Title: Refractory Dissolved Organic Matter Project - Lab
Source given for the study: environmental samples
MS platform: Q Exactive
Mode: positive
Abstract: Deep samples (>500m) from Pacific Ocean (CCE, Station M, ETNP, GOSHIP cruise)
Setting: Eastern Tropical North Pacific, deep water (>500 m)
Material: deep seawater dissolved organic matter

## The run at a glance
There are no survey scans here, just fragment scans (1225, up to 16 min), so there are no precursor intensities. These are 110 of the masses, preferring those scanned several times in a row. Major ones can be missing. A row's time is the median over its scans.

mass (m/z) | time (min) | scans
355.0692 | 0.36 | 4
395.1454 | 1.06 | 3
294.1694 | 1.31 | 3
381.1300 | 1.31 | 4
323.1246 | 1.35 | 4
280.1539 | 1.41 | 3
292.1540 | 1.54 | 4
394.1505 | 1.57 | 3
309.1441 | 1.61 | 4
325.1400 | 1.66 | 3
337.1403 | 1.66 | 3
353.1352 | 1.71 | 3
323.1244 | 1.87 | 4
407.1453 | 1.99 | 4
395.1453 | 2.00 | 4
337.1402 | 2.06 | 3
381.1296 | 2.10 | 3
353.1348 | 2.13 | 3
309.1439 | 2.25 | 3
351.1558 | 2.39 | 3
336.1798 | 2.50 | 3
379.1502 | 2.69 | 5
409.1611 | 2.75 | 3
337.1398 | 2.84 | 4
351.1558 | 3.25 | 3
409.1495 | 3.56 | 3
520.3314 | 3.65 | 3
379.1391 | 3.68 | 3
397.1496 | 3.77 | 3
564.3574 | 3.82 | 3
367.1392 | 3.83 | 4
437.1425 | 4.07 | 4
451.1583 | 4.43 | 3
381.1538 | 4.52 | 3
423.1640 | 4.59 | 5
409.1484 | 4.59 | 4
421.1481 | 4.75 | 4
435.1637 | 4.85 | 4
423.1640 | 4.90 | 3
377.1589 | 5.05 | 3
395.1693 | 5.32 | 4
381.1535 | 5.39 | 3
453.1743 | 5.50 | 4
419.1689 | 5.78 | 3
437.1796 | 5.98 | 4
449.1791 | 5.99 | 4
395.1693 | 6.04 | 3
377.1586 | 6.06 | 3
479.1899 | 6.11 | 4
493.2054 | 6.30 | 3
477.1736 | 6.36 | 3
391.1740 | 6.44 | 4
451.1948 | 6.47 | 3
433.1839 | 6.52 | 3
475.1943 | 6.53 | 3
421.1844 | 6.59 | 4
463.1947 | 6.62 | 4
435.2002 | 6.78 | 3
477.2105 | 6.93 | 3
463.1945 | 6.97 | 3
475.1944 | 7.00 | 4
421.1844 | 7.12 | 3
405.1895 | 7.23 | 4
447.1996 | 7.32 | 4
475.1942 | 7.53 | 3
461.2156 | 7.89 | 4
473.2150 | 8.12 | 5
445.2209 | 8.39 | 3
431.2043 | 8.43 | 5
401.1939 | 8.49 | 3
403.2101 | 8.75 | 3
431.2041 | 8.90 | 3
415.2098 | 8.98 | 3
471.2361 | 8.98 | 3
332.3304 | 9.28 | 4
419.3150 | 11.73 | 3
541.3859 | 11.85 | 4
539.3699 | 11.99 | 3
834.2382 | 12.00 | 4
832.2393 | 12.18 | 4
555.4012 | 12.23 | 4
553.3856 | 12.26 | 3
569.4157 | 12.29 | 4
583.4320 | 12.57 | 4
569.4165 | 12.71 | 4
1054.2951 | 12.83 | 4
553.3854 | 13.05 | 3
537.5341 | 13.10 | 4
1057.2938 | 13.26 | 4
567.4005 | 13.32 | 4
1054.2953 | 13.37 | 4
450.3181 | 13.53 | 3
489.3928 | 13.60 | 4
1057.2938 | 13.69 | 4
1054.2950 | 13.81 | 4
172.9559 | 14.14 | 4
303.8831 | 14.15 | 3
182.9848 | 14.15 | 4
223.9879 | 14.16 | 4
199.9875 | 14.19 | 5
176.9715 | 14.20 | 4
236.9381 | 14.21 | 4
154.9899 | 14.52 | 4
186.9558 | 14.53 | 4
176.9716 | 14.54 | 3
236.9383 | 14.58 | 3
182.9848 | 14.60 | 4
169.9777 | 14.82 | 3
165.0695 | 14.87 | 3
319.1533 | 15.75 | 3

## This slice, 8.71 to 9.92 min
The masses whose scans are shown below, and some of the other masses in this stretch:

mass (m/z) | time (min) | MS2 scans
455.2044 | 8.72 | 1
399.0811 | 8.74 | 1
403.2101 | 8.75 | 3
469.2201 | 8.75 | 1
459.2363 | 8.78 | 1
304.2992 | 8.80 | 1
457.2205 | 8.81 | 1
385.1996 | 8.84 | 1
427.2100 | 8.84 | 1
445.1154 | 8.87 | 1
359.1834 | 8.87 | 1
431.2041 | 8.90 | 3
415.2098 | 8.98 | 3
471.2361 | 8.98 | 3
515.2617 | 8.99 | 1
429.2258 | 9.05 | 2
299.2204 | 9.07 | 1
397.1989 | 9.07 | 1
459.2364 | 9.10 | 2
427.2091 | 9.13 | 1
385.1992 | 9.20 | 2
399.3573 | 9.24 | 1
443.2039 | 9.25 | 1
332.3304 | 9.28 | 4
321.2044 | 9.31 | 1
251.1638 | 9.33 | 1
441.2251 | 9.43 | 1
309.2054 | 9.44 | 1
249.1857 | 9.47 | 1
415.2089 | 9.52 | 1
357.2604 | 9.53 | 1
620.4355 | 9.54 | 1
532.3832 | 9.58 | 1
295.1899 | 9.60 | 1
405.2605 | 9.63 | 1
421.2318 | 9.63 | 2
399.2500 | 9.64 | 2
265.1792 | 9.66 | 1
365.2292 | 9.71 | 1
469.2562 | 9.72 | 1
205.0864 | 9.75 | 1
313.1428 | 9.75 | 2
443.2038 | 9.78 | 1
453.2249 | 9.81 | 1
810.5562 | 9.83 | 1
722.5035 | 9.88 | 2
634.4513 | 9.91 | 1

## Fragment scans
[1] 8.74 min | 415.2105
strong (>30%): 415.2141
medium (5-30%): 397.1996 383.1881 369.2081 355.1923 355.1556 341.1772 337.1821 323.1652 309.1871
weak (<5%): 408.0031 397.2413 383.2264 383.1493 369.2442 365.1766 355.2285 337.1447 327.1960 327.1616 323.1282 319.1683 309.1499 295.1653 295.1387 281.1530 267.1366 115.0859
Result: Mass differences fit H2O to 397.1996. By mass alone: 115.0859 C5H11N2O+. No confident formula. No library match.

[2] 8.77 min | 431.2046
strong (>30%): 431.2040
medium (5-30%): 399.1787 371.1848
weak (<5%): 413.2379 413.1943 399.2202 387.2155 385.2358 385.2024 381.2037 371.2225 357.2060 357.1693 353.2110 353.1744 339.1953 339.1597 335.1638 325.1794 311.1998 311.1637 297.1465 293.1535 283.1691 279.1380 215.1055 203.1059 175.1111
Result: Tentative composition C24H31O7+. This scan alone may not settle the call.
Annotated peaks:
- 175.1111 = C12H15O+
- 203.1059 = C13H15O2+
- 215.1055 = C14H15O2+
- 283.1691 = C19H23O2+
- 293.1535 = C20H21O2+
- 297.1465 = C19H21O3+
- 311.1637 = C20H23O3+
- 311.1998 = C21H27O2+
- 325.1794 = C21H25O3+
- 335.1638 = C22H23O3+
- 339.1953 = C22H27O3+
- 353.1744 = C22H25O4+
- 353.2110 = C23H29O3+
- 357.1693 = C21H25O5+
- 357.2060 = C22H29O4+
- 371.1848 = C22H27O5+
- 387.2155 = C23H31O5+
- 399.1787 = C23H27O6+
- 413.1943 = C24H29O6+
- 431.2040 = C24H31O7+ precursor

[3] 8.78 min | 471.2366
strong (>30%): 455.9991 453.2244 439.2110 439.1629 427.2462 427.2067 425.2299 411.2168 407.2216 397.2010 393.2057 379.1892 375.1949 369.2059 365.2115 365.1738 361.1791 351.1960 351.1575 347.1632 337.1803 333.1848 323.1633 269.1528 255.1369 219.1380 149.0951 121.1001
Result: C27H35O7+; most likely C27H34O7 as [M+H]+. No structure assigned.
Annotated peaks:
- 121.1001 = C9H13+
- 149.0951 = C10H13O+
- 255.1369 = C17H19O2+
- 269.1528 = C18H21O2+
- 323.1633 = C21H23O3+
- 333.1848 = C23H25O2+
- 351.1575 = C22H23O4+
- 361.1791 = C24H25O3+
- 365.1738 = C23H25O4+
- 369.2059 = C23H29O4+
- 375.1949 = C25H27O3+
- 379.1892 = C24H27O4+
- 393.2057 = C25H29O4+
- 407.2216 = C26H31O4+
- 425.2299 = C26H33O5+
- 427.2462 = C26H35O5+
- 439.2110 = C26H31O6+
- 453.2244 = C27H33O6+
Candidates for C27H34O7 [M+H]+, with the chance of each:
- Methyl angolensate, C=C1C2CCC3(C)C(c4ccoc4)OC(=O)CC13OC1CC(=O)C(C)(C)C(CC(=O)OC)C12C: 19%
- C=C1C2CCC3(C)C(c4ccoc4)OC(=O)CC13OC1CC2(C)C(CC(=O)OC)C(C)(C)C1=O: 3%
- none of these: 78%

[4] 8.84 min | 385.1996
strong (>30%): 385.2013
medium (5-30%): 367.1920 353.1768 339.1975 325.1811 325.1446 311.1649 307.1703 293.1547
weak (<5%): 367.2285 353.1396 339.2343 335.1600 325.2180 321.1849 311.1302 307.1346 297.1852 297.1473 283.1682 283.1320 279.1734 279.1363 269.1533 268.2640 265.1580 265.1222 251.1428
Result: Tentative composition C23H29O5+.

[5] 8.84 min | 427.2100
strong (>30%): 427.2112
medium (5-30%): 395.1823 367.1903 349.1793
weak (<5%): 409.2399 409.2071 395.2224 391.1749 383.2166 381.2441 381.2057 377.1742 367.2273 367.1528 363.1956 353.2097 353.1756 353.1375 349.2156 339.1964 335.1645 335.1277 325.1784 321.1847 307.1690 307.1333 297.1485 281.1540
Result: Tentative composition C25H31O6+. This ion alone may not settle the call.
Annotated peaks:
- 297.1485 = C19H21O3+
- 307.1690 = C21H23O2+
- 321.1847 = C22H25O2+
- 325.1784 = C21H25O3+
- 349.1793 = C23H25O3+
- 349.2156 = C24H29O2+
- 353.1375 = C21H21O5+
- 353.2097 = C23H29O3+
- 367.1528 = C22H23O5+
- 367.1903 = C23H27O4+
- 377.1742 = C24H25O4+
- 381.2057 = C24H29O4+
- 395.1823 = C24H27O5+
- 427.2112 = C25H31O6+ precursor

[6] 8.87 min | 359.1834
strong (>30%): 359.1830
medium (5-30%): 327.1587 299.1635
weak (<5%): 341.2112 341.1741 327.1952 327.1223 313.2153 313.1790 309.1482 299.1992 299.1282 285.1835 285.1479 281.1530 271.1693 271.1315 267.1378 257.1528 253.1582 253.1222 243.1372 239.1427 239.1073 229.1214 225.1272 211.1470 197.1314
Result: Ion formula C21H27O5+; adduct and structure open.
Annotated peaks:
- 197.1314 = C15H17+
- 211.1470 = C16H19+
- 225.1272 = C16H17O+
- 229.1214 = C15H17O2+
- 239.1427 = C17H19O+
- 243.1372 = C16H19O2+
- 253.1222 = C17H17O2+
- 253.1582 = C18H21O+
- 257.1528 = C17H21O2+
- 267.1378 = C18H19O2+
- 271.1315 = C17H19O3+
- 271.1693 = C18H23O2+
- 281.1530 = C19H21O2+
- 285.1479 = C18H21O3+
- 285.1835 = C19H25O2+
- 299.1635 = C19H23O3+
- 309.1482 = C20H21O3+
- 313.1790 = C20H25O3+
- 327.1587 = C20H23O4+
- 341.1741 = C21H25O4+
- 359.1830 = C21H27O5+ precursor

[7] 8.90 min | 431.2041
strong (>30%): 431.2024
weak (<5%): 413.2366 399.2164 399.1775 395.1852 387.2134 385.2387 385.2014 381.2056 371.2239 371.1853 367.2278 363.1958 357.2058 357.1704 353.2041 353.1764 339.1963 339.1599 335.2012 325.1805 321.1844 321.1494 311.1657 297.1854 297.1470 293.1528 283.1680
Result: Ion formula C24H31O7+; adduct and structure open. This scan alone may not settle the call.

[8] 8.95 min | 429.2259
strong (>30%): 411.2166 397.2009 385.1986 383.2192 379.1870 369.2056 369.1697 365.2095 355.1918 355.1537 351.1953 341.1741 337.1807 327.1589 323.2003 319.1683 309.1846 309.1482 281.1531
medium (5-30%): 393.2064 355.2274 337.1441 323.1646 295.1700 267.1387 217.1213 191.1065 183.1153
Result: Ion formula C25H33O6+; adduct and structure open.
Annotated peaks:
- 183.1153 = C14H15+
- 191.1065 = C12H15O2+
- 217.1213 = C14H17O2+
- 281.1531 = C19H21O2+
- 309.1482 = C20H21O3+
- 309.1846 = C21H25O2+
- 319.1683 = C22H23O2+
- 323.2003 = C22H27O2+
- 327.1589 = C20H23O4+
- 341.1741 = C21H25O4+
- 351.1953 = C23H27O3+
- 355.1537 = C21H23O5+
- 365.2095 = C24H29O3+
- 369.2056 = C23H29O4+
- 383.2192 = C24H31O4+
- 385.1986 = C23H29O5+
- 397.2009 = C24H29O5+
- 411.2166 = C25H31O5+

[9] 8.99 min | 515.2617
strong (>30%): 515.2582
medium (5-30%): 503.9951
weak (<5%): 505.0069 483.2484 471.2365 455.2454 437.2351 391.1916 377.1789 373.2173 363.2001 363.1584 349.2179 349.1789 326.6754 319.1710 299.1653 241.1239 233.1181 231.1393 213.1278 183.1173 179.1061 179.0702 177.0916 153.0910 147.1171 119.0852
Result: By mass alone: 153.0910 C9H13O2+, 119.0852 C9H11+. No confident formula. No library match.

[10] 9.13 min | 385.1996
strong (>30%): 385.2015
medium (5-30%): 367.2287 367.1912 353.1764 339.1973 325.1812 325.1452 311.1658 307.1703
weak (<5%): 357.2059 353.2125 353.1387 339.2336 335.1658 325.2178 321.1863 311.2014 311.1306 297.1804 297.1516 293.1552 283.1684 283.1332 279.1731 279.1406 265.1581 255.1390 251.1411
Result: Tentative composition C23H29O5+.

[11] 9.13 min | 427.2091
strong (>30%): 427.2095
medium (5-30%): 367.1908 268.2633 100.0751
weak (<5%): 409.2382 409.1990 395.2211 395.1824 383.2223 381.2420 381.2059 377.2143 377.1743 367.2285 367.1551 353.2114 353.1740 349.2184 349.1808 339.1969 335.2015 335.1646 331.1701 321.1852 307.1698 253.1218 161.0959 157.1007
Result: Tentative composition C25H31O6+. Possibly formed in the source.

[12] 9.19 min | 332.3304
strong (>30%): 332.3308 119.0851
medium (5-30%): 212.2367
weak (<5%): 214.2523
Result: Ion formula C23H42N+; adduct and structure open. Class: Benzene and substituted derivatives.
Annotated peaks:
- 119.0851 = C9H11+
- 212.2367 = C14H30N+
- 214.2523 = C14H32N+
- 332.3308 = C23H42N+ precursor

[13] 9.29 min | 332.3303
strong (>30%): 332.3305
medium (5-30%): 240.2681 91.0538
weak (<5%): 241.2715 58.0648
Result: [M]+ of C23H42N: Benzyl-dimethyl-tetradecylammonium, CCCCCCCCCCCCCC[N+](C)(C)Cc1ccccc1, or an isomer much like it.
Annotated peaks:
- 91.0538 = C7H7+
- 240.2681 = C16H34N+
- 332.3305 = C23H42N+ precursor

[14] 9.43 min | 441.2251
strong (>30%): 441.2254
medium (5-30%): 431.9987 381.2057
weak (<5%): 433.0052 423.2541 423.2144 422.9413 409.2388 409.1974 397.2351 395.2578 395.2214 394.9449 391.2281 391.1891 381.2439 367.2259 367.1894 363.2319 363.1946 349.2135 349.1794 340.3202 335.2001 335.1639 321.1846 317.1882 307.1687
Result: Mass differences fit H2O to 423.2144, CH4O to 409.1974, CO2 to 397.2351. No confident formula. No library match.

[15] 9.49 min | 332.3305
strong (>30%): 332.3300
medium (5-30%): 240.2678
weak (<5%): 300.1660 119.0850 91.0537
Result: [M]+ of C23H42N; a weak lead is Benzyl-dimethyl-tetradecylammonium, CCCCCCCCCCCCCC[N+](C)(C)Cc1ccccc1 or something close to it.
Annotated peaks:
- 91.0537 = C7H7+
- 119.0850 = C9H11+
- 240.2678 = C16H34N+
- 332.3300 = C23H42N+ precursor
Candidates for C23H42N [M]+, with the chance of each:
- Benzyl-dimethyl-tetradecylammonium, CCCCCCCCCCCCCC[N+](C)(C)Cc1ccccc1: 32%
- none of these: 68%

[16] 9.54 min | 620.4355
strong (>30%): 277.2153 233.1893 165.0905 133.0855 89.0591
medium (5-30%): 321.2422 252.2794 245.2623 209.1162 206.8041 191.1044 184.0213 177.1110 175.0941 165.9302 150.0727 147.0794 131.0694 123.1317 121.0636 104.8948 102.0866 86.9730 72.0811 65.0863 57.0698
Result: Ion formula C32H62NO10+; adduct and structure open.
Annotated peaks:
- 57.0698 = C4H9+
- 89.0591 = C4H9O2+
- 121.0636 = C8H9O+
- 131.0694 = C6H11O3+
- 133.0855 = C6H13O3+
- 147.0794 = C10H11O+
- 165.0905 = C10H13O2+
- 177.1110 = C8H17O4+
- 209.1162 = C12H17O3+
- 233.1893 = C16H25O+
- 277.2153 = C18H29O2+
- 321.2422 = C20H33O3+

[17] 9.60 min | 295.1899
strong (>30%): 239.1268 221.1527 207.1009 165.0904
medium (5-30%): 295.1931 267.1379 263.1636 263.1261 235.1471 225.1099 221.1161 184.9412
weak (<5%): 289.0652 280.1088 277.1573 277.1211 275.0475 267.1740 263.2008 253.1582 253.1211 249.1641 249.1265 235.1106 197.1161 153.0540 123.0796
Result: C17H27O4+; most likely C17H26O4 as [M+H]+. No structure assigned.
Annotated peaks:
- 153.0540 = C8H9O3+
- 165.0904 = C10H13O2+
- 207.1009 = C12H15O3+
- 221.1161 = C13H17O3+
- 221.1527 = C14H21O2+
- 239.1268 = C13H19O4+
- 263.1636 = C16H23O3+

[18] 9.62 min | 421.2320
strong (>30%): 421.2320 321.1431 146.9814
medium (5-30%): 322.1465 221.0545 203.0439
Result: C18H39NaO7P+; most likely C18H39O7P as [M+Na]+. No structure assigned. Class: Organic phosphoric acids and derivatives.
Annotated peaks:
- 146.9814 = C2H5NaO4P+
- 203.0439 = C6H13NaO4P+
- 221.0545 = C6H15NaO5P+
- 321.1431 = C12H27NaO6P+
- 421.2320 = C18H39NaO7P+ precursor
Candidates for C18H39O7P [M+Na]+, with the chance of each:
- Tri(butoxyethyl)phosphate, CCCCOCCOP(=O)(OCCOCCCC)OCCOCCCC: 17%
- none of these: 83%

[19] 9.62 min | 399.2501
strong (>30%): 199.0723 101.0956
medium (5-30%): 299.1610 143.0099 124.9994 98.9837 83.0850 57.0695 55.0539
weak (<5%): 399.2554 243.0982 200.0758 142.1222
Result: Appears at about the same time as scan 18, and together they fit one molecule, C18H39O7P, as [M+Na]+ there and [M+H]+ here. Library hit: Tri(butoxyethyl)phosphate; C18H39O7P; [M+H]+; CCCCOCCOP(=O)(OCCOCCCC)OCCOCCCC.
Annotated peaks:
- 57.0695 = C4H9+
- 83.0850 = C6H11+
- 98.9837 = H4O4P+
- 101.0956 = C6H13O+
- 124.9994 = C2H6O4P+
- 143.0099 = C2H8O5P+
- 199.0723 = C6H16O5P+
- 243.0982 = C8H20O6P+
- 299.1610 = C12H28O6P+

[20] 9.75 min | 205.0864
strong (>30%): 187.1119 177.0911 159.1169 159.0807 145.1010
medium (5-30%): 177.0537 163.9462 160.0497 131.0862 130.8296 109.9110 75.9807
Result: Ion formula C12H13O3+; adduct and structure open. This scan alone may not settle the call.

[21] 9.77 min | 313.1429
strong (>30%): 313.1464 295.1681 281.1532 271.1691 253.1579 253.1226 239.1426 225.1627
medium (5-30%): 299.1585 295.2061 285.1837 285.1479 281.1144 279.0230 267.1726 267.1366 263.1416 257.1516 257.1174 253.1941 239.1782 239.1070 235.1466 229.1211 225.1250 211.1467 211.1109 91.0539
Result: Ion formula C19H21O4+; adduct and structure open.

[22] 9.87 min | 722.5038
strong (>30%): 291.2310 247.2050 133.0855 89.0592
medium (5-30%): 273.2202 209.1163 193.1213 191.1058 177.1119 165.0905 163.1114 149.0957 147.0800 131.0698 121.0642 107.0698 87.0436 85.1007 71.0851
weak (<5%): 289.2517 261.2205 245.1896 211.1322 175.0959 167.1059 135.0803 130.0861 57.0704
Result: [M+NH4]+ of C37H68O12; a weak lead is CCCCCCCCCc1ccc(OCCOCCOCCOCCOCCOCCOCCOCCOCCOCCOCCO)cc1 or something close to it.
Annotated peaks:
- 71.0851 = C5H11+
- 85.1007 = C6H13+
- 87.0436 = C4H7O2+
- 89.0592 = C4H9O2+
- 107.0698 = C4H11O3+
- 121.0642 = C8H9O+
- 131.0698 = C6H11O3+
- 133.0855 = C6H13O3+
- 147.0800 = C10H11O+
- 149.0957 = C10H13O+
- 163.1114 = C11H15O+
- 165.0905 = C10H13O2+
- 175.0959 = C8H15O4+
- 177.1119 = C8H17O4+
- 191.1058 = C12H15O2+
- 193.1213 = C12H17O2+
- 209.1163 = C12H17O3+
- 247.2050 = C17H27O+
- 273.2202 = C19H29O+
- 291.2310 = C19H31O2+
Candidates for C37H68O12 [M+NH4]+, with the chance of each:
- CCCCCCCCCc1ccc(OCCOCCOCCOCCOCCOCCOCCOCCOCCOCCOCCO)cc1: 37%
- CCCCCCC(C)(C)c1ccc(OCCOCCOCCOCCOCCOCCOCCOCCOCCOCCOCCO)cc1: 11%
- CCC(C)CCC(CC)c1ccc(OCCOCCOCCOCCOCCOCCOCCOCCOCCOCCOCCO)cc1: 6%
- none of these: 46%

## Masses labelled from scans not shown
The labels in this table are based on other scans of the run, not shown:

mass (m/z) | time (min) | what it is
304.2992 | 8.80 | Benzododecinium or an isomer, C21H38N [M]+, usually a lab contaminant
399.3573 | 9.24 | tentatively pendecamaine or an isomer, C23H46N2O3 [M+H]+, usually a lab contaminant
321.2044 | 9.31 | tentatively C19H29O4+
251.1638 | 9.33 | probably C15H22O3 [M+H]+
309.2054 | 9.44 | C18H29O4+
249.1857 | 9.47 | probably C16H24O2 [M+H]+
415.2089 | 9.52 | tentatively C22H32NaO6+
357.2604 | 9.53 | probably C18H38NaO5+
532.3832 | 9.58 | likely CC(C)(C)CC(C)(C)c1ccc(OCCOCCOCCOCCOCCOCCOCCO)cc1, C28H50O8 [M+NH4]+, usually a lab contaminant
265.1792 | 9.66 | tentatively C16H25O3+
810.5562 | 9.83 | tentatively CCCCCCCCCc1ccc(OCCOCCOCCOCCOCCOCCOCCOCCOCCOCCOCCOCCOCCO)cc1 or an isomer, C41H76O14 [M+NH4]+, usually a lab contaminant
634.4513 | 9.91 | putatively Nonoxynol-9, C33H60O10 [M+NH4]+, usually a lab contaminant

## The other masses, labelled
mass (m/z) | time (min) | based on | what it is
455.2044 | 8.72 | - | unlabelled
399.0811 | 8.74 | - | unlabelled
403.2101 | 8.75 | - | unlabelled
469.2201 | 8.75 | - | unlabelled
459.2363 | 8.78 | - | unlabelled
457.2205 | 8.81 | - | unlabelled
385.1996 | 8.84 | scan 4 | tentatively C23H29O5+
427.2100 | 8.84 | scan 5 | tentatively C25H31O6+
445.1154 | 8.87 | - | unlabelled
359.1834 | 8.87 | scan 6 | C21H27O5+
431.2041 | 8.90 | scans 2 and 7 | tentatively C24H31O7+
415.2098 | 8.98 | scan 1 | unlabelled
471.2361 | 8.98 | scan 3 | probably C27H34O7 [M+H]+
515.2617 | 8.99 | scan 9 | unlabelled
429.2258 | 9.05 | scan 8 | C25H33O6+
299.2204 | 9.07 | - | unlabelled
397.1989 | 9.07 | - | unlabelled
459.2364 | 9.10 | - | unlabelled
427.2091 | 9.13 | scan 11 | tentatively C25H31O6+
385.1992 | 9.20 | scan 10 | tentatively C23H29O5+
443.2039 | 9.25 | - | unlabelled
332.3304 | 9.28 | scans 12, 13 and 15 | Benzyl-dimethyl-tetradecylammonium or an isomer, C23H42N [M]+, usually a lab contaminant
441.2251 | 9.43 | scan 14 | unlabelled
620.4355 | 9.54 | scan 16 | C32H62NO10+
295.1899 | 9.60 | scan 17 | probably C17H26O4 [M+H]+
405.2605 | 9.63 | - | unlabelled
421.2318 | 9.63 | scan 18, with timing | probably [M+Na]+ of the molecule that gives 399.2500 (putatively Tri(butoxyethyl)phosphate), usually a lab contaminant
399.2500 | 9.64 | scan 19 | putatively Tri(butoxyethyl)phosphate, C18H39O7P [M+H]+, usually a lab contaminant
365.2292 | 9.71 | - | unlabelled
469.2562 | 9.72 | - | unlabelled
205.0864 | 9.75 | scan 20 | probably C12H13O3+
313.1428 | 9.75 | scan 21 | probably C19H21O4+
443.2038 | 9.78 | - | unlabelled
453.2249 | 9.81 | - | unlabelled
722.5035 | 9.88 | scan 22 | tentatively CCCCCCCCCc1ccc(OCCOCCOCCOCCOCCOCCOCCOCCOCCOCCOCCO)cc1 or an isomer, C37H68O12 [M+NH4]+, usually a lab contaminant

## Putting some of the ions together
- At 9.64 min, 2 masses probably come from one molecule, putatively Tri(butoxyethyl)phosphate (C18H39O7P), usually a lab contaminant: 399.2500 [M+H]+ and 421.2318 [M+Na]+.